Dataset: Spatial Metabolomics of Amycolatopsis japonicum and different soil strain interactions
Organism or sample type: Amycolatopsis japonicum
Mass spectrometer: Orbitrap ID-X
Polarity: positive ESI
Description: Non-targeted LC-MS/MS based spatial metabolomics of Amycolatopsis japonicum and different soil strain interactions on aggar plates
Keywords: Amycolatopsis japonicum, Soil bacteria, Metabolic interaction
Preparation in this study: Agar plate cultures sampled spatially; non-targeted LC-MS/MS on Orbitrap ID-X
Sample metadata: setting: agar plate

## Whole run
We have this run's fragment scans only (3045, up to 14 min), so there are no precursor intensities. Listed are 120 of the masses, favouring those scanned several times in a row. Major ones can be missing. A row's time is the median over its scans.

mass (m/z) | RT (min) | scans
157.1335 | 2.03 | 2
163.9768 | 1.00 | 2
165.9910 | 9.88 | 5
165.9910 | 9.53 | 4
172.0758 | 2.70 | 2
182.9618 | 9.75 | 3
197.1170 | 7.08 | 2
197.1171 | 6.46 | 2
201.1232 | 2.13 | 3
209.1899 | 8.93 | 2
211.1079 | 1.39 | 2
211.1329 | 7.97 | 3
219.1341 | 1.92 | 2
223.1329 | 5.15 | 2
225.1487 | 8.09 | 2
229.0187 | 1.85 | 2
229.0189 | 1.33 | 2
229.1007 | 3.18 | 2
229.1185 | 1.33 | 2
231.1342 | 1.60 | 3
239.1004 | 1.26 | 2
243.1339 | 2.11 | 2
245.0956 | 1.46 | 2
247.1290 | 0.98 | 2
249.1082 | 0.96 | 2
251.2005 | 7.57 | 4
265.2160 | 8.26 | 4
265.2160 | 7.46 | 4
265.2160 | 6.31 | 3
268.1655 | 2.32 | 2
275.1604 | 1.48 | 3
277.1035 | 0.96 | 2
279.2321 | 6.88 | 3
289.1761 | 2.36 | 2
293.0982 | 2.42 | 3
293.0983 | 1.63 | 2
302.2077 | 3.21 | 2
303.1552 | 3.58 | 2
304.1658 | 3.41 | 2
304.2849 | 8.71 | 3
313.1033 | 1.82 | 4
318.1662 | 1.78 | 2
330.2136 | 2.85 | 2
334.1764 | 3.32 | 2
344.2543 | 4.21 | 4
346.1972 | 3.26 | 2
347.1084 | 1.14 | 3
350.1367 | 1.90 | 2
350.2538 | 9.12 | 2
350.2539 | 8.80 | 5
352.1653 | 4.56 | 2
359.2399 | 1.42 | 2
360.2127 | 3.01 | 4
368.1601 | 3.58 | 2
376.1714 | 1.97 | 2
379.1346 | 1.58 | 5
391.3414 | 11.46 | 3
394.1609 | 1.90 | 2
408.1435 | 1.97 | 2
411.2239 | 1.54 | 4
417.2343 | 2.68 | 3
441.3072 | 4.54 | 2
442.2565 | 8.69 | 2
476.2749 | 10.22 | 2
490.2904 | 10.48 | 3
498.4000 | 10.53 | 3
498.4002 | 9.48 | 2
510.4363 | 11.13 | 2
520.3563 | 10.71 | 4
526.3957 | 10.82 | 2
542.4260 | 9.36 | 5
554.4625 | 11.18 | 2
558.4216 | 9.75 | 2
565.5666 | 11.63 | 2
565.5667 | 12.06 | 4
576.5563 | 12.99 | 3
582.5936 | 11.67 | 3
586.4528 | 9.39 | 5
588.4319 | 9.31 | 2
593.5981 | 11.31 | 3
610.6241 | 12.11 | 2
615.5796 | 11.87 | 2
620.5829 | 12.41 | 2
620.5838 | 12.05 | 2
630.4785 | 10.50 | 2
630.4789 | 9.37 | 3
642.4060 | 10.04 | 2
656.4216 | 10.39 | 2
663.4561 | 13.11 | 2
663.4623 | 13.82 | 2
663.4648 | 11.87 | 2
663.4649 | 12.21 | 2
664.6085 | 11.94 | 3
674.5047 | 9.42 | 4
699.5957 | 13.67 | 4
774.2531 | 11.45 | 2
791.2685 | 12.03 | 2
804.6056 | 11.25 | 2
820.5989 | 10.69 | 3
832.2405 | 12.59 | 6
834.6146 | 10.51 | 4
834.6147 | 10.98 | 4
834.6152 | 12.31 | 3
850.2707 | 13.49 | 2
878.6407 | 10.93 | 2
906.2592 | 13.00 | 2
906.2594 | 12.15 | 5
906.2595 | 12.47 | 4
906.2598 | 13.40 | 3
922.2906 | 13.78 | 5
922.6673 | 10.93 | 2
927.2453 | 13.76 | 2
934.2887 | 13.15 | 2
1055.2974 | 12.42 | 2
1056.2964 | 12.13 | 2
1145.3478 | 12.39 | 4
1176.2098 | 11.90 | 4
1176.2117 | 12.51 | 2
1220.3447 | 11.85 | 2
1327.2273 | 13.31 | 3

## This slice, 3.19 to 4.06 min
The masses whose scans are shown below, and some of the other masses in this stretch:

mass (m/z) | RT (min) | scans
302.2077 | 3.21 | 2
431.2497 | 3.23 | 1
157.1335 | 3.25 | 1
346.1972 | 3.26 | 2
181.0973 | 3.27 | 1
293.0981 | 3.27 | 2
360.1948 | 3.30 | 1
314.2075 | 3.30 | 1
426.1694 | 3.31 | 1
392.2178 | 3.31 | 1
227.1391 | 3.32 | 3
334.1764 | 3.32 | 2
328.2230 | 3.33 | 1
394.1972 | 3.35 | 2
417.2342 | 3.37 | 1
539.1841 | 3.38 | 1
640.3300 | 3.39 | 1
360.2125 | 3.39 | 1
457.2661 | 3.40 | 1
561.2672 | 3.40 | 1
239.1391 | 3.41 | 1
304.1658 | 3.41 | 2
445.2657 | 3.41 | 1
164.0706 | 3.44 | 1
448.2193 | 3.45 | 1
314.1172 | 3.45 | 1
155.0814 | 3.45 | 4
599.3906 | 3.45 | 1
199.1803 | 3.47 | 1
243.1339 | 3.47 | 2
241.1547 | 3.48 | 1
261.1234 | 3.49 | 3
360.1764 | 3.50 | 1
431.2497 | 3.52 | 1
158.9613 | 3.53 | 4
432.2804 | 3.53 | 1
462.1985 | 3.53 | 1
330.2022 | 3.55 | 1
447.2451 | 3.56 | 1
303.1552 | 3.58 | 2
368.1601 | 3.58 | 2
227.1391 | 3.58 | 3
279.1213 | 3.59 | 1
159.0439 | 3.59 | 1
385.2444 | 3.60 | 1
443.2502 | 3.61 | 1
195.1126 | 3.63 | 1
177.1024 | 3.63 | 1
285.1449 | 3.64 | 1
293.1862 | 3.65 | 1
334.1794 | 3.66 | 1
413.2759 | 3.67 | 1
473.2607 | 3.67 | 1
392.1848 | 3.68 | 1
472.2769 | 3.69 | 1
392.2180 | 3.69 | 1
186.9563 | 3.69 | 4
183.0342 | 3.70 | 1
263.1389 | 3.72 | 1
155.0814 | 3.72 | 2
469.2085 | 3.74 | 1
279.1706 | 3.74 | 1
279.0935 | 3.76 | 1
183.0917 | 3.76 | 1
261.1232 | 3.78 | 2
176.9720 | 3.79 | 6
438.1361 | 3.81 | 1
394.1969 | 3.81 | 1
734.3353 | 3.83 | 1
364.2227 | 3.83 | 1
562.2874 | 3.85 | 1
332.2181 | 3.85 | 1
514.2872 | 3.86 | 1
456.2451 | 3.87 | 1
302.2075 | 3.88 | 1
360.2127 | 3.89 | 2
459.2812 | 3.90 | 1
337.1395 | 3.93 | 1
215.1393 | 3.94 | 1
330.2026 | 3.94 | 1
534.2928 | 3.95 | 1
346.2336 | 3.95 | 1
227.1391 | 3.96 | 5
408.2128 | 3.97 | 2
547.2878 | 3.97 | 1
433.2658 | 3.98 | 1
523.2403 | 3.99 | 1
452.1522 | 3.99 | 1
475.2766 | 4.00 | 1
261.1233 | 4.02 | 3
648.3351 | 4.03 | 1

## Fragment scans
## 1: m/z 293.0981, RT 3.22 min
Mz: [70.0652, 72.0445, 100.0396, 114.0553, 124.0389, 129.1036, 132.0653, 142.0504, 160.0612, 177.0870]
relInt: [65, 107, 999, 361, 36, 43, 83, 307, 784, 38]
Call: Putatively EDDS (C10H16N2O8, [M+H]+): O=C(O)CC(NCCNC(CC(=O)O)C(=O)O)C(=O)O Stereochemistry is not determined. Compound class: Organic acids and derivatives > Carboxylic acids and derivatives.
Fragment ions: 70.0652: C4H8N+; 72.0445: C3H6NO+; 100.0396: C4H6NO2+; 114.0553: C5H8NO2+; 124.0389: C6H6NO2+; 132.0653: C5H10NO3+; 142.0504: C6H8NO3+; 177.0870: C6H13N2O4+ (piece *NCCNC(CC(=O)O)C(=O)O)

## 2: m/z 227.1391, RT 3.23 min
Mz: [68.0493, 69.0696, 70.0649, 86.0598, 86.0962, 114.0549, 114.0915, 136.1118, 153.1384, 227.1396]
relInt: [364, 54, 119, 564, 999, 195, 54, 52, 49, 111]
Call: Level 3: C11H18N2O3 | [M+H]+ | cyclo(L-Leu-L-4-Hyp) or isomer | CC(C)CC1NC(=O)C2CC(O)CN2C1=O. Compound class: Carboxylic acids and derivatives.
Fragment ions: 68.0493: C4H6N+; 86.0598: C4H8NO+; 86.0962: C5H12N+; 114.0549: C5H8NO2+; 114.0915: C6H12NO+; 136.1118: C9H14N+; 153.1384: C9H17N2+; 227.1396: C11H19N2O3+ precursor

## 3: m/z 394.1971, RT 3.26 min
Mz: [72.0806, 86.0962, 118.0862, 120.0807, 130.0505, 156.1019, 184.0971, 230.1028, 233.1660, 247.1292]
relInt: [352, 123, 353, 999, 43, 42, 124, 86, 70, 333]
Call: C19H28N3O6+; most likely C19H27N3O6 as [M+H]+. No structure assigned. (p = 1.00). Likely class: Carboxylic acids and derivatives.
Fragment ions: 72.0806: C4H10N+; 86.0962: C5H12N+; 118.0862: C5H12NO2+; 120.0807: C8H10N+; 130.0505: C5H8NO3+; 156.1019: C8H14NO2+; 184.0971: C9H14NO3+; 230.1028: C10H16NO5+; 247.1292: C10H19N2O5+
Structure candidates for C19H27N3O6 [M+H]+, most likely first: CC(C)C(NC(=O)CCC(NC(=O)C(N)Cc1ccccc1)C(=O)O)C(=O)O (in silico) 20%; Phe-Glu-Val, CC(C)C(NC(=O)C(CCC(=O)O)NC(=O)C(N)Cc1ccccc1)C(=O)O 6%; none of these 74%

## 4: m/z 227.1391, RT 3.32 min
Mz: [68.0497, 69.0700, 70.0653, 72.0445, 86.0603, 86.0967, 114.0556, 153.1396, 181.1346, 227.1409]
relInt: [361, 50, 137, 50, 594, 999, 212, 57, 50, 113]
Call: [M+H]+ of C11H18N2O3. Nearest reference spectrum cyclo(L-Leu-L-4-Hyp), CC(C)CC1NC(=O)C2CC(O)CN2C1=O; the fit is partial, so an isomer is as likely.
Fragment ions: 68.0497: C4H6N+; 69.0700: C5H9+; 70.0653: C4H8N+; 72.0445: C3H6NO+; 86.0603: C4H8NO+; 86.0967: C5H12N+; 114.0556: C5H8NO2+; 227.1409: C11H19N2O3+ precursor

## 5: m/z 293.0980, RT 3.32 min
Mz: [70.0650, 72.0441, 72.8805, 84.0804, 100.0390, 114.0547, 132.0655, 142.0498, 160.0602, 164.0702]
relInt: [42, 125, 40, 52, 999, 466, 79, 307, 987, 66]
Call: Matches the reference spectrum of EDDS. Formula C10H16N2O8, ion [M+H]+, structure O=C(O)CC(NCCNC(CC(=O)O)C(=O)O)C(=O)O. Class: Carboxylic acids and derivatives.
Fragment ions: 70.0650: C4H8N+; 72.0441: C3H6NO+; 100.0390: C4H6NO2+; 114.0547: C5H8NO2+; 132.0655: C5H10NO3+; 142.0498: C6H8NO3+; 160.0602: C6H10NO4+ (piece *CCNC(CC(=O)O)C(=O)O)

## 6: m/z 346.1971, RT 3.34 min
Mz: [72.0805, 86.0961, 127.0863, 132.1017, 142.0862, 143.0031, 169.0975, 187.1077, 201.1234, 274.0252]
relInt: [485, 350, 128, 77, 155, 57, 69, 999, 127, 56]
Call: C15H28N3O6+; most likely C15H27N3O6 as [M+H]+. No structure assigned. (p = 0.95). Likely class: Polypeptides.
Fragment ions: 72.0805: C4H10N+; 86.0961: C5H12N+; 127.0863: C6H11N2O+; 132.1017: C6H14NO2+; 142.0862: C7H12NO2+; 169.0975: C8H13N2O2+; 187.1077: C8H15N2O3+; 201.1234: C9H17N2O3+
Structure candidates for C15H27N3O6 [M+H]+, most likely first: Asp-Val-Leu, CC(C)CC(NC(=O)C(NC(=O)C(N)CC(=O)O)C(C)C)C(=O)O 17%; Asp-Val-Ile, CCC(C)C(NC(=O)C(NC(=O)C(N)CC(=O)O)C(C)C)C(=O)O 8%; none of these 75%

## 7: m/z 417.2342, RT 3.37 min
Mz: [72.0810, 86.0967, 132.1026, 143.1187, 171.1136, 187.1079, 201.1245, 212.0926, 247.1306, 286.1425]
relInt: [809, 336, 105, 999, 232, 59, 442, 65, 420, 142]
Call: Composition C18H33N4O7+; not identified further. A better scan would help confirm this.

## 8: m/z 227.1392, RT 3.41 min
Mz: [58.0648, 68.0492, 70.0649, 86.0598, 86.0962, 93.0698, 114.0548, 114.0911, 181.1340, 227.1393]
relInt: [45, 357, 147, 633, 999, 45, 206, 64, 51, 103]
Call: Formula C11H18N2O3, ion [M+H]+. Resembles cyclo(L-Leu-L-4-Hyp) (CC(C)CC1NC(=O)C2CC(O)CN2C1=O) but not peak for peak; possibly an isomer. (Carboxylic acids and derivatives).
Fragment ions: 58.0648: C3H8N+; 68.0492: C4H6N+; 70.0649: C4H8N+; 86.0598: C4H8NO+; 86.0962: C5H12N+; 93.0698: C7H9+; 114.0548: C5H8NO2+; 114.0911: C6H12NO+; 181.1340: C10H17N2O+; 227.1393: C11H19N2O3+ precursor

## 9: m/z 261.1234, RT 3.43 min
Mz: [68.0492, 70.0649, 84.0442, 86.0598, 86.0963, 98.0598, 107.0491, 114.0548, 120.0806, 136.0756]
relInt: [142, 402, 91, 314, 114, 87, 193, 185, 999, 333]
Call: Composition C14H17N2O3+; not identified further. (p = 1.00). Likely class: Carboxylic acids and derivatives.
Fragment ions: 68.0492: C4H6N+; 70.0649: C4H8N+; 84.0442: C4H6NO+; 86.0598: C4H8NO+; 86.0963: C5H12N+; 98.0598: C5H8NO+; 107.0491: C7H7O+; 114.0548: C5H8NO2+; 120.0806: C8H10N+; 136.0756: C8H10NO+

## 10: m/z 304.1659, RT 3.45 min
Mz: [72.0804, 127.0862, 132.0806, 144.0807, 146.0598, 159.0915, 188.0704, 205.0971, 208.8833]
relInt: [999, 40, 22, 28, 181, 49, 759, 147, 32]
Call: [M+H]+ of C16H21N3O3. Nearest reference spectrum Val-trp, CC(C)C(N)C(=O)NC(Cc1c[nH]c2ccccc12)C(=O)O; the fit is partial, so an isomer is as likely.
Fragment ions: 72.0804: C4H10N+; 127.0862: C6H11N2O+; 132.0806: C9H10N+; 144.0807: C10H10N+; 146.0598: C9H8NO+; 159.0915: C10H11N2+; 188.0704: C11H10NO2+; 205.0971: C11H13N2O2+

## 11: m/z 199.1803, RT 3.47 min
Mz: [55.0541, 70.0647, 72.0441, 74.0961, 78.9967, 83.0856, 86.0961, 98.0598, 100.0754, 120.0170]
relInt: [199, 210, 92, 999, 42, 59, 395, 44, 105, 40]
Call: Composition C11H23N2O+; not identified further. (p = 1.00). Likely class: Organic carbonic acids and derivatives. May be an in-source fragment.
Fragment ions: 55.0541: C4H7+; 70.0647: C4H8N+; 72.0441: C3H6NO+; 74.0961: C4H12N+; 83.0856: C6H11+; 86.0961: C5H12N+; 98.0598: C5H8NO+; 100.0754: C5H10NO+

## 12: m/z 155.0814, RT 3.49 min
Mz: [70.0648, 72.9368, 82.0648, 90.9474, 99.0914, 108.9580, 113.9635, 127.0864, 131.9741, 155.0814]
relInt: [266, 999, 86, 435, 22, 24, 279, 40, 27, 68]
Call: Tentative composition C7H11N2O2+. Some main peaks are unassigned, so the spectrum may be mixed.

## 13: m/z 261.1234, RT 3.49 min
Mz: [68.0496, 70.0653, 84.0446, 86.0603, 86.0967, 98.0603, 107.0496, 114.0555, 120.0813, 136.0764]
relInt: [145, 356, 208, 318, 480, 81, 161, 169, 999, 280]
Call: C14H17N2O3+; most likely C14H16N2O3 as [M+H]+. No structure assigned. (p = 0.86). Likely class: Carboxylic acids and derivatives.
Fragment ions: 68.0496: C4H6N+; 70.0653: C4H8N+; 84.0446: C4H6NO+; 86.0603: C4H8NO+; 86.0967: C5H12N+; 98.0603: C5H8NO+; 107.0496: C7H7O+; 114.0555: C5H8NO2+; 120.0813: C8H10N+; 136.0764: C8H10NO+
Structure candidates for C14H16N2O3 [M+H]+, most likely first: cyclo(Phe-4-Hyp), O=C1C(Cc2ccccc2)N=C(O)C2CC(O)CN12 28%; cyclo(tyrosyl-prolyl), O=C1NC(Cc2ccc(O)cc2)C(=O)N2CCCC12 25%; cyclo(-L-Phe-D-6-Hyp), O=C1C(Cc2ccccc2)N=C(O)C2(O)CCCN12 12%; none of these 35%

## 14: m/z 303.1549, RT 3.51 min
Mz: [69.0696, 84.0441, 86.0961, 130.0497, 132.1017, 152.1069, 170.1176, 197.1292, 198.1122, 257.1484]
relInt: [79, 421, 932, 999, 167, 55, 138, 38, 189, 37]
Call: C13H23N2O6+; most likely C13H22N2O6 as [M+H]+. No structure assigned. (p = 1.00). Likely class: Carboxylic acids and derivatives.
Fragment ions: 69.0696: C5H9+; 84.0441: C4H6NO+; 86.0961: C5H12N+; 130.0497: C5H8NO3+; 132.1017: C6H14NO2+; 152.1069: C9H14NO+; 170.1176: C9H16NO2+; 198.1122: C10H16NO3+
Structure candidates for C13H22N2O6 [M+H]+, most likely first: CC(=O)NC(CCC(=O)NC(CC(C)C)C(=O)O)C(=O)O (in silico) 19%; none of these 81%

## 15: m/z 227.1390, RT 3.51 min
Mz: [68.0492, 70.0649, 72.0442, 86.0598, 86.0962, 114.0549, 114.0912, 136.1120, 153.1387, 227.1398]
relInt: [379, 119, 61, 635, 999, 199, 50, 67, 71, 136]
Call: Tentative: cyclo(L-Leu-L-4-Hyp) (C11H18N2O3, [M+H]+), CC(C)CC1NC(=O)C2CC(O)CN2C1=O, or a close isomer. (Carboxylic acids and derivatives).
Fragment ions: 68.0492: C4H6N+; 70.0649: C4H8N+; 72.0442: C3H6NO+; 86.0598: C4H8NO+; 86.0962: C5H12N+; 114.0549: C5H8NO2+; 114.0912: C6H12NO+; 136.1120: C9H14N+; 153.1387: C9H17N2+; 227.1398: C11H19N2O3+ precursor

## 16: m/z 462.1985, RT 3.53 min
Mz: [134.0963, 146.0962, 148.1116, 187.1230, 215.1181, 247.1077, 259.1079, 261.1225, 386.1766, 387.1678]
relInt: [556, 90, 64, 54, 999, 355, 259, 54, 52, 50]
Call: Small ions: 148.1116 C10H14N+, 146.0962 C10H12N+, 134.0963 C9H12N+. No formula scored well. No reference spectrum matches.

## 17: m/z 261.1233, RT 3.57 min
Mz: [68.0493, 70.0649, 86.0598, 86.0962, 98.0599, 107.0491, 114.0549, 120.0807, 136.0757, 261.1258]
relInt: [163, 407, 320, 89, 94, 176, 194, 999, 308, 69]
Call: Composition C14H17N2O3+; not identified further. (p = 1.00). Likely class: Carboxylic acids and derivatives.
Fragment ions: 68.0493: C4H6N+; 70.0649: C4H8N+; 86.0598: C4H8NO+; 86.0962: C5H12N+; 98.0599: C5H8NO+; 107.0491: C7H7O+; 114.0549: C5H8NO2+; 120.0807: C8H10N+; 136.0757: C8H10NO+; 261.1258: C14H17N2O3+ precursor

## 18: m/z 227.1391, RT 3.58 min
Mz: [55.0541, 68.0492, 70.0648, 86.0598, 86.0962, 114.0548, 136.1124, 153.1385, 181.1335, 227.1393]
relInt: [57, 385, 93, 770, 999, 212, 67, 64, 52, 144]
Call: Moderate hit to cyclo(L-Leu-L-4-Hyp), CC(C)CC1NC(=O)C2CC(O)CN2C1=O; C11H18N2O3 as [M+H]+. The formula is firmer than the structure. Class: Organic acids and derivatives > Carboxylic acids and derivatives.
Fragment ions: 68.0492: C4H6N+; 70.0648: C4H8N+; 86.0598: C4H8NO+; 86.0962: C5H12N+; 114.0548: C5H8NO2+; 136.1124: C9H14N+; 153.1385: C9H17N2+; 181.1335: C10H17N2O+; 227.1393: C11H19N2O3+ precursor

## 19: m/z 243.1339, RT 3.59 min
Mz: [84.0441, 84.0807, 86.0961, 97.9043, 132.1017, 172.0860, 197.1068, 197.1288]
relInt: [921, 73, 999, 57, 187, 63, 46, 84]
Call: Composition C11H19N2O4+; not identified further. (p = 1.00). Likely class: Carboxylic acids and derivatives.
Fragment ions: 84.0441: C4H6NO+; 84.0807: C5H10N+; 86.0961: C5H12N+; 132.1017: C6H14NO2+; 197.1288: C10H17N2O2+

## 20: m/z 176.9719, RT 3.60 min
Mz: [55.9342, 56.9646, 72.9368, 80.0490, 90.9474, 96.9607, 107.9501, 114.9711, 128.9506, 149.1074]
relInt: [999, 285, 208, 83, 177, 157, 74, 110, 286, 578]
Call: Reads as inorganic or metal-containing ion. (p = 0.80)

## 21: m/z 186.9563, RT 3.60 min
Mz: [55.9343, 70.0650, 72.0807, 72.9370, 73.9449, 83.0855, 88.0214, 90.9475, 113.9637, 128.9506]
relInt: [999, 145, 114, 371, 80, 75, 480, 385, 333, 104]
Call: Reads as inorganic or metal-containing ion. (p = 0.80)

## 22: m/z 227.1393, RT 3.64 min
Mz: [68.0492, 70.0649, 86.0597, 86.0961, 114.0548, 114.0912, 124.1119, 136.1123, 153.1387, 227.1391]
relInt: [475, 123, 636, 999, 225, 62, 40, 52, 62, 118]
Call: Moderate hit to cyclo(L-Leu-L-4-Hyp), N1C(=O)C2CC(O)CN2C(=O)C1CC(C)C; C11H18N2O3 as [M+H]+. The formula is firmer than the structure.
Fragment ions: 68.0492: C4H6N+; 70.0649: C4H8N+; 86.0597: C4H8NO+; 86.0961: C5H12N+; 114.0548: C5H8NO2+; 114.0912: C6H12NO+; 124.1119: C8H14N+; 136.1123: C9H14N+; 153.1387: C9H17N2+; 227.1391: C11H19N2O3+ precursor

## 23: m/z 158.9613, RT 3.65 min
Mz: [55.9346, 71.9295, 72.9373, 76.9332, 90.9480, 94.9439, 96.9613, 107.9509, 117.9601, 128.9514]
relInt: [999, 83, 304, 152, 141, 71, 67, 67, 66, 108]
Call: Reads as salt cluster ion. (p = 0.80)

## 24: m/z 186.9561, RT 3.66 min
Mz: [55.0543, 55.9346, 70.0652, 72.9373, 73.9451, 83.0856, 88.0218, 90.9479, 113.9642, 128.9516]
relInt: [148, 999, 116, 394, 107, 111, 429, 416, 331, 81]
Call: Reads as inorganic or metal-containing ion. (p = 0.80)

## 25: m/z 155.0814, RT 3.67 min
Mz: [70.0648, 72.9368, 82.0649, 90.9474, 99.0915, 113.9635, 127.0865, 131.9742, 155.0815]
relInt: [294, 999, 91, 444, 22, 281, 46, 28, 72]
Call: Tentative composition C7H11N2O2+. Some main peaks are unassigned, so the spectrum may be mixed.

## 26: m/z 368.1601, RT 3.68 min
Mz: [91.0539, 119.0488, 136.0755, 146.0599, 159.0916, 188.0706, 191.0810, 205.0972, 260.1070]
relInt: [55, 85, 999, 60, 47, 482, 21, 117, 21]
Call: [M+H]+ of C20H21N3O4; probably YW dipeptide, NC(Cc1ccc(O)cc1)C(=O)NC(Cc1c[nH]c2ccccc12)C(=O)O or a near isomer. (p = 0.75).
Fragment ions: 91.0539: C7H7+; 119.0488: C8H7O+; 136.0755: C8H10NO+; 146.0599: C9H8NO+; 159.0916: C10H11N2+; 188.0706: C11H10NO2+; 205.0972: C11H13N2O2+

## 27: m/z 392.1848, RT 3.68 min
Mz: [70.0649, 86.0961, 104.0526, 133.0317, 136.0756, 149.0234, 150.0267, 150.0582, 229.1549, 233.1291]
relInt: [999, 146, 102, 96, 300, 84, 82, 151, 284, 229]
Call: Small ions: 136.0756 C8H10NO+, 86.0961 C5H12N+, 70.0649 C4H8N+. Candidate ion formulas, none certain: C16H30N3O6S+, score 0.16. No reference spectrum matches.

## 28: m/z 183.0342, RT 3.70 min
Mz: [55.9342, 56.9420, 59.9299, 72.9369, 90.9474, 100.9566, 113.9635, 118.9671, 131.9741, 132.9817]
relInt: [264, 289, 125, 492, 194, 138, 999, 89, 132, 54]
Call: Reads as inorganic or metal-containing ion. (p = 0.80)

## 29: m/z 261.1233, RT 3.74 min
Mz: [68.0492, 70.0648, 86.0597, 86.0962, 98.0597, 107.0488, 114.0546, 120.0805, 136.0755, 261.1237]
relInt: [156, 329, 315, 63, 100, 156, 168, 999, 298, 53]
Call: Composition C14H17N2O3+; not identified further. (p = 1.00). Likely class: Carboxylic acids and derivatives.
Fragment ions: 68.0492: C4H6N+; 70.0648: C4H8N+; 86.0597: C4H8NO+; 86.0962: C5H12N+; 98.0597: C5H8NO+; 107.0488: C7H7O+; 114.0546: C5H8NO2+; 120.0805: C8H10N+; 136.0755: C8H10NO+; 261.1237: C14H17N2O3+ precursor

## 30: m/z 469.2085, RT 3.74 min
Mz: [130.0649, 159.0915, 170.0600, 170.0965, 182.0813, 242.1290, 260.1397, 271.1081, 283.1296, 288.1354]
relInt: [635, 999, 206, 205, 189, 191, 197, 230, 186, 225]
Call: [M+H]+ of C24H28N4O6; probably CC(O)C(NC(=O)C(N)Cc1c[nH]c2ccccc12)C(=O)NC(Cc1ccc(O)cc1)C(=O)O or a near isomer. (p = 0.75).
Fragment ions: 130.0649: C9H8N+; 159.0915: C10H11N2+; 170.0600: C11H8NO+; 170.0965: C12H12N+; 182.0813: C9H12NO3+; 242.1290: C14H16N3O+; 260.1397: C14H18N3O2+; 271.1081: C15H15N2O3+

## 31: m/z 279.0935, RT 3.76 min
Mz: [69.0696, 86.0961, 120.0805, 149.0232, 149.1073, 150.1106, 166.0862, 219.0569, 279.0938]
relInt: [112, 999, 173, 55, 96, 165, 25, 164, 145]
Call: Candidate ion formulas, none certain: C8H15N4O7+, score 0.51. If right, neutral C8H14N4O7, [M+H]+. Under C8H15N4O7+: assigned product ions: 86.0961 C5H12N+, 69.0696 C5H9+. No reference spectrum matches.

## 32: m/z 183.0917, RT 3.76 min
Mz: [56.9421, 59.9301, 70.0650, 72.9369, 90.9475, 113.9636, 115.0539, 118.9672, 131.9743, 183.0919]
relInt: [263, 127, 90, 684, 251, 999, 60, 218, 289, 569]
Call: Tentative composition C12H11N2+. This spectrum alone may not be enough to confirm it. Some main peaks are unassigned, so the spectrum may be mixed.

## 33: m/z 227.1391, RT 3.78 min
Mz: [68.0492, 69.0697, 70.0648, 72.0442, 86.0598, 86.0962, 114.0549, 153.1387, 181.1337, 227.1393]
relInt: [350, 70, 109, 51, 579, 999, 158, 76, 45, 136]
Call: Tentative: cyclo(L-Leu-L-4-Hyp) (C11H18N2O3, [M+H]+), CC(C)CC1NC(=O)C2CC(O)CN2C1=O, or a close isomer.
Fragment ions: 68.0492: C4H6N+; 86.0598: C4H8NO+; 86.0962: C5H12N+; 114.0549: C5H8NO2+; 153.1387: C9H17N2+; 181.1337: C10H17N2O+; 227.1393: C11H19N2O3+ precursor

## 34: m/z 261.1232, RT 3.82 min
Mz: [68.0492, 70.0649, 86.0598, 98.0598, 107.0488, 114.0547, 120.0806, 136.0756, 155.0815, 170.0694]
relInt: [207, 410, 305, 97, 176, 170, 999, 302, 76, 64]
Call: Composition C14H17N2O3+; not identified further. (p = 1.00). Likely class: Carboxylic acids and derivatives.
Fragment ions: 68.0492: C4H6N+; 70.0649: C4H8N+; 86.0598: C4H8NO+; 98.0598: C5H8NO+; 107.0488: C7H7O+; 114.0547: C5H8NO2+; 120.0806: C8H10N+; 136.0756: C8H10NO+; 155.0815: C7H11N2O2+

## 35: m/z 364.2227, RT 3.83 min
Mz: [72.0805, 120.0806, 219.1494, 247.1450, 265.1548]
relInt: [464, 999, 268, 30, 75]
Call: [M+H]+ of C19H29N3O4; a weak lead is Val-Phe-Val, CC(C)C(N)C(=O)NC(Cc1ccccc1)C(=O)NC(C(=O)O)C(C)C or something close to it. (p = 0.52).
Fragment ions: 72.0805: C4H10N+; 120.0806: C8H10N+; 219.1494: C13H19N2O+; 265.1548: C14H21N2O3+

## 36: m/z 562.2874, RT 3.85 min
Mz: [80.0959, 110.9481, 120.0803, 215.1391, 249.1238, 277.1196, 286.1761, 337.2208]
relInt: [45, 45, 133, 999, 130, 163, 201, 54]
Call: Small ions: 120.0803 C8H10N+. No formula scored well. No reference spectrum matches.

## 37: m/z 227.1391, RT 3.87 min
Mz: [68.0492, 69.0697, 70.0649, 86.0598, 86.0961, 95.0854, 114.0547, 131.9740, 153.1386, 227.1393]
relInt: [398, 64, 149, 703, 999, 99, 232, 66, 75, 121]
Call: C11H18N2O3, [M+H]+: cyclo(L-Leu-L-4-Hyp) or an isomer (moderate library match). CC(C)CC1NC(=O)C2CC(O)CN2C1=O.
Fragment ions: 68.0492: C4H6N+; 69.0697: C5H9+; 70.0649: C4H8N+; 86.0598: C4H8NO+; 86.0961: C5H12N+; 114.0547: C5H8NO2+; 153.1386: C9H17N2+; 227.1393: C11H19N2O3+ precursor

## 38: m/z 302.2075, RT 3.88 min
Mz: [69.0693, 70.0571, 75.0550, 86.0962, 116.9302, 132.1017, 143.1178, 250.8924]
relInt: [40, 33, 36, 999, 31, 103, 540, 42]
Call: C14H28N3O4+; most likely C14H27N3O4 as [M+H]+. No structure assigned. (p = 0.97).
Fragment ions: 86.0962: C5H12N+; 132.1017: C6H14NO2+; 143.1178: C7H15N2O+
Structure candidates for C14H27N3O4 [M+H]+, most likely first: Gly-Ile-Ile, CCC(C)C(NC(=O)C(NC(=O)CN)C(C)CC)C(=O)O 17%; Gly-Leu-Ile, CCC(C)C(NC(=O)C(CC(C)C)NC(=O)CN)C(=O)O 5%; Gly-Ile-Leu, CCC(C)C(NC(=O)CN)C(=O)NC(CC(C)C)C(=O)O 4%; none of these 74%

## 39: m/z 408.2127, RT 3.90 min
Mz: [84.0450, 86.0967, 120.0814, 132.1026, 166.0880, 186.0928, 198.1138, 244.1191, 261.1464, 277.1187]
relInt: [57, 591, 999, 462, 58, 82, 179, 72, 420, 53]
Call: C20H30N3O6+; most likely C20H29N3O6 as [M+H]+. No structure assigned. (p = 0.99). Likely class: Carboxylic acids and derivatives.
Fragment ions: 84.0450: C4H6NO+; 86.0967: C5H12N+; 120.0814: C8H10N+; 132.1026: C6H14NO2+; 198.1138: C13H14N2+•; 261.1464: C14H19N3O2+•; 277.1187: C14H17N2O4+
Structure candidates for C20H29N3O6 [M+H]+, most likely first: CC(C)CC(NC(=O)CCC(NC(=O)C(N)Cc1ccccc1)C(=O)O)C(=O)O (in silico) 16%; none of these 84%

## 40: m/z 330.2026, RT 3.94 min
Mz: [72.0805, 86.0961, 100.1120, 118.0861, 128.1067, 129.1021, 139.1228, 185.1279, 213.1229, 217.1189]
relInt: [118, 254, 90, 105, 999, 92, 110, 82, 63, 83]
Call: C15H28N3O5+; most likely C15H27N3O5 as [M+H]+. No structure assigned. (p = 0.83).
Fragment ions: 72.0805: C4H10N+; 86.0961: C5H12N+; 100.1120: C6H14N+; 118.0861: C5H12NO2+; 128.1067: C7H14NO+; 129.1021: C6H13N2O+; 139.1228: C8H15N2+; 185.1279: C9H17N2O2+; 213.1229: C10H17N2O3+

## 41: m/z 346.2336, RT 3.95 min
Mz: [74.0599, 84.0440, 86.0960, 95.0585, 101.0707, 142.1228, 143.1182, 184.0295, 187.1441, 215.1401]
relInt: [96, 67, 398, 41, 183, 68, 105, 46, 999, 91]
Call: [M+H]+ of C16H31N3O5; a weak lead is Thr-Ile-Leu, CCC(C)C(NC(=O)C(N)C(C)O)C(=O)NC(CC(C)C)C(=O)O or something close to it. (p = 0.51). Likely class: Polypeptides.
Fragment ions: 74.0599: C3H8NO+; 84.0440: C4H6NO+; 86.0960: C5H12N+; 101.0707: C4H9N2O+; 142.1228: C8H16NO+; 143.1182: C7H15N2O+; 187.1441: C9H19N2O2+
Structure candidates for C16H31N3O5 [M+H]+, most likely first: Thr-Ile-Leu, CCC(C)C(NC(=O)C(N)C(C)O)C(=O)NC(CC(C)C)C(=O)O 9%; Thr-Ile-Ile, CCC(C)C(NC(=O)C(NC(=O)C(N)C(C)O)C(C)CC)C(=O)O 5%; Thr-Leu-Leu, CC(C)CC(NC(=O)C(CC(C)C)NC(=O)C(N)C(C)O)C(=O)O 5%; Thr-Leu-Ile, CCC(C)C(NC(=O)C(CC(C)C)NC(=O)C(N)C(C)O)C(=O)O 4%; none of these 77%

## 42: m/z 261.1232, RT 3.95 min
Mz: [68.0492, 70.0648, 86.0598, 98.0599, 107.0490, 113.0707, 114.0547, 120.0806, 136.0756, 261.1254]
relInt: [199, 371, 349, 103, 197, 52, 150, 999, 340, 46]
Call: Composition C14H17N2O3+; not identified further. (p = 1.00). Likely class: Carboxylic acids and derivatives.
Fragment ions: 68.0492: C4H6N+; 70.0648: C4H8N+; 86.0598: C4H8NO+; 98.0599: C5H8NO+; 107.0490: C7H7O+; 113.0707: C5H9N2O+; 114.0547: C5H8NO2+; 120.0806: C8H10N+; 136.0756: C8H10NO+; 261.1254: C14H17N2O3+ precursor

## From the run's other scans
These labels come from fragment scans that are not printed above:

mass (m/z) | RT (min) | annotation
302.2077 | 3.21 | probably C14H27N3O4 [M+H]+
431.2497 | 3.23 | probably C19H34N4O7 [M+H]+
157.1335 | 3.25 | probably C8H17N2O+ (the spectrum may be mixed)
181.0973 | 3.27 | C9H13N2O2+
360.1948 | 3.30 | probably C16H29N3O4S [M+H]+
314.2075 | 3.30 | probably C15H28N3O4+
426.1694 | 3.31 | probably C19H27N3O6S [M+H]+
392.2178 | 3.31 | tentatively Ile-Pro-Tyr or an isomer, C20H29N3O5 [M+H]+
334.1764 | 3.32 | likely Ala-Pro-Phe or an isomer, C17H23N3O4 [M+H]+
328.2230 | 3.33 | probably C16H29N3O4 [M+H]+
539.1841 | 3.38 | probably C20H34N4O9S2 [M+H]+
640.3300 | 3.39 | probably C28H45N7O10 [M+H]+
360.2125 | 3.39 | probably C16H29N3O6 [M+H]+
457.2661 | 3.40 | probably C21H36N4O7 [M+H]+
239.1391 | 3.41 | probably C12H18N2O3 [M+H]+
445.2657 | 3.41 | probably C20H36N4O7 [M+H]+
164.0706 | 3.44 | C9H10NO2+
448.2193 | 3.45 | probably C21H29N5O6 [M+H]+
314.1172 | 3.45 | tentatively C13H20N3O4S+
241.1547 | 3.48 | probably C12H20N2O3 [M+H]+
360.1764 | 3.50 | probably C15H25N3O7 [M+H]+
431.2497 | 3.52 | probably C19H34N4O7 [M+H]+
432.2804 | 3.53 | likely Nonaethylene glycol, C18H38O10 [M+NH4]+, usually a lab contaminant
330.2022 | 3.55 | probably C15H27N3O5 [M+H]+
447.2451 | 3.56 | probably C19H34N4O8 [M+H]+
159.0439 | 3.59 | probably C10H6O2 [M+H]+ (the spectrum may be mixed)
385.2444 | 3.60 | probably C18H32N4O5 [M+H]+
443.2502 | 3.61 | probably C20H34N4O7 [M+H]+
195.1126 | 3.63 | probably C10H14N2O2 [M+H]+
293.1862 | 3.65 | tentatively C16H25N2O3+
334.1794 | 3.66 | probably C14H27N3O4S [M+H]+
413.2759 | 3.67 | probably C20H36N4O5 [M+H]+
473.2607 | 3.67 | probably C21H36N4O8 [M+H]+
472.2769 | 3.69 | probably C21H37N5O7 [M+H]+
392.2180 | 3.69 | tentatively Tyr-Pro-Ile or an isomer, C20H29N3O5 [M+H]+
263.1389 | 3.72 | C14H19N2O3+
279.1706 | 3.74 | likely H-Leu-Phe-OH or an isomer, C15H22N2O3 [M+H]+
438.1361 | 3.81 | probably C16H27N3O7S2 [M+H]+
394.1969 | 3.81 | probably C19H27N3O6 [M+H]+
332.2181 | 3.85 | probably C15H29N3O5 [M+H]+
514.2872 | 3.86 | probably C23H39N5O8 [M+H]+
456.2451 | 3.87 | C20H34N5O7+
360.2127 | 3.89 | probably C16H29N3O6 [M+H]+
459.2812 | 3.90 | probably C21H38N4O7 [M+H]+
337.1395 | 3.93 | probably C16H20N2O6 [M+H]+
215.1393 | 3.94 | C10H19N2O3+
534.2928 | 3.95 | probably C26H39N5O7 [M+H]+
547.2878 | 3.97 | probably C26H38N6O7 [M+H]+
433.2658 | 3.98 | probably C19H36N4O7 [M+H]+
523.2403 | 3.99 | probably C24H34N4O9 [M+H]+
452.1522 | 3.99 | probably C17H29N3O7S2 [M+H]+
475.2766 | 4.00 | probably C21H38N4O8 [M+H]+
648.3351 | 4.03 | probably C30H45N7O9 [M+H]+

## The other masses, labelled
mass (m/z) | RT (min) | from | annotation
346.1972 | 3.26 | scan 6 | probably C15H27N3O6 [M+H]+
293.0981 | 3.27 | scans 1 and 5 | putatively EDDS, C10H16N2O8 [M+H]+
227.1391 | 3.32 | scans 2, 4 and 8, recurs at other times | tentatively cyclo(L-Leu-L-4-Hyp) or an isomer, C11H18N2O3 [M+H]+ (perhaps background, or a peak's tail)
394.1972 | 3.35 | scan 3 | probably C19H27N3O6 [M+H]+
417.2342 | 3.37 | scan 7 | probably C18H33N4O7+
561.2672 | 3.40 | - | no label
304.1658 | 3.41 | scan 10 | tentatively Val-trp or an isomer, C16H21N3O3 [M+H]+
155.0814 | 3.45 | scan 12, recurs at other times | tentatively C7H11N2O2+ (the spectrum may be mixed) (perhaps background, or a peak's tail)
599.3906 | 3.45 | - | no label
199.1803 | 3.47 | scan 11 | C11H23N2O+
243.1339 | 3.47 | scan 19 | C11H19N2O4+
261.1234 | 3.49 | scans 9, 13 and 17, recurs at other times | probably C14H16N2O3 [M+H]+ (perhaps background, or a peak's tail)
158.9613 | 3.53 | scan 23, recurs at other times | probably a salt cluster ion (perhaps background, or a peak's tail)
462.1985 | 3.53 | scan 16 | no label
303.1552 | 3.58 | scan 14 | probably C13H22N2O6 [M+H]+
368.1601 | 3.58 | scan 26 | likely YW dipeptide or an isomer, C20H21N3O4 [M+H]+
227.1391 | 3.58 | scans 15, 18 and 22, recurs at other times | tentatively cyclo(L-Leu-L-4-Hyp) or an isomer, C11H18N2O3 [M+H]+ (perhaps background, or a peak's tail)
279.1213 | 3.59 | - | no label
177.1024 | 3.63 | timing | probably [M+H-H2O]+ of the molecule that gives 195.1126 (C10H14N2O2)
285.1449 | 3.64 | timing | probably [M+H-H2O]+ of the molecule that gives 303.1552 (C13H22N2O6)
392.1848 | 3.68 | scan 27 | no label
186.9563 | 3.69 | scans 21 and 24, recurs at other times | probably an inorganic or metal-containing ion (perhaps background, or a peak's tail)
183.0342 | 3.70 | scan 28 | probably an inorganic or metal-containing ion
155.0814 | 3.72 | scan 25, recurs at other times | tentatively C7H11N2O2+ (the spectrum may be mixed) (perhaps background, or a peak's tail)
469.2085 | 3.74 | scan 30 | likely CC(O)C(NC(=O)C(N)Cc1c[nH]c2ccccc12)C(=O)NC(Cc1ccc(O)cc1)C(=O)O or an isomer, C24H28N4O6 [M+H]+
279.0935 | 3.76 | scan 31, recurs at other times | no label (perhaps background, or a peak's tail)
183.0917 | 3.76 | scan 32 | tentatively C12H11N2+ (the spectrum may be mixed)
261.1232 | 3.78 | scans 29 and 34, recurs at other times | C14H17N2O3+ (perhaps background, or a peak's tail)
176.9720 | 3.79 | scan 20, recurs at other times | probably an inorganic or metal-containing ion (perhaps background, or a peak's tail)
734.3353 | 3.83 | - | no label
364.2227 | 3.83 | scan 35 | tentatively Val-Phe-Val or an isomer, C19H29N3O4 [M+H]+
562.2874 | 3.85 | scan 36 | no label
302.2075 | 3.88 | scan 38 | probably C14H27N3O4 [M+H]+
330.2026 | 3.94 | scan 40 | probably C15H27N3O5 [M+H]+
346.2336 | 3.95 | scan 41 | tentatively Thr-Ile-Leu or an isomer, C16H31N3O5 [M+H]+
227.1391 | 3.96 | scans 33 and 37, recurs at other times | tentatively cyclo(L-Leu-L-4-Hyp) or an isomer, C11H18N2O3 [M+H]+ (perhaps background, or a peak's tail)
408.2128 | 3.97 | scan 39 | probably C20H29N3O6 [M+H]+
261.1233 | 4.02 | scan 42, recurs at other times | C14H17N2O3+ (perhaps background, or a peak's tail)

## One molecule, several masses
- At 3.58 min, 2 masses probably come from one molecule, C13H22N2O6: 303.1552 [M+H]+ and 285.1449 [M+H-H2O]+.
- At 3.63 min, 2 masses probably come from one molecule, C10H14N2O2: 195.1126 [M+H]+ and 177.1024 [M+H-H2O]+.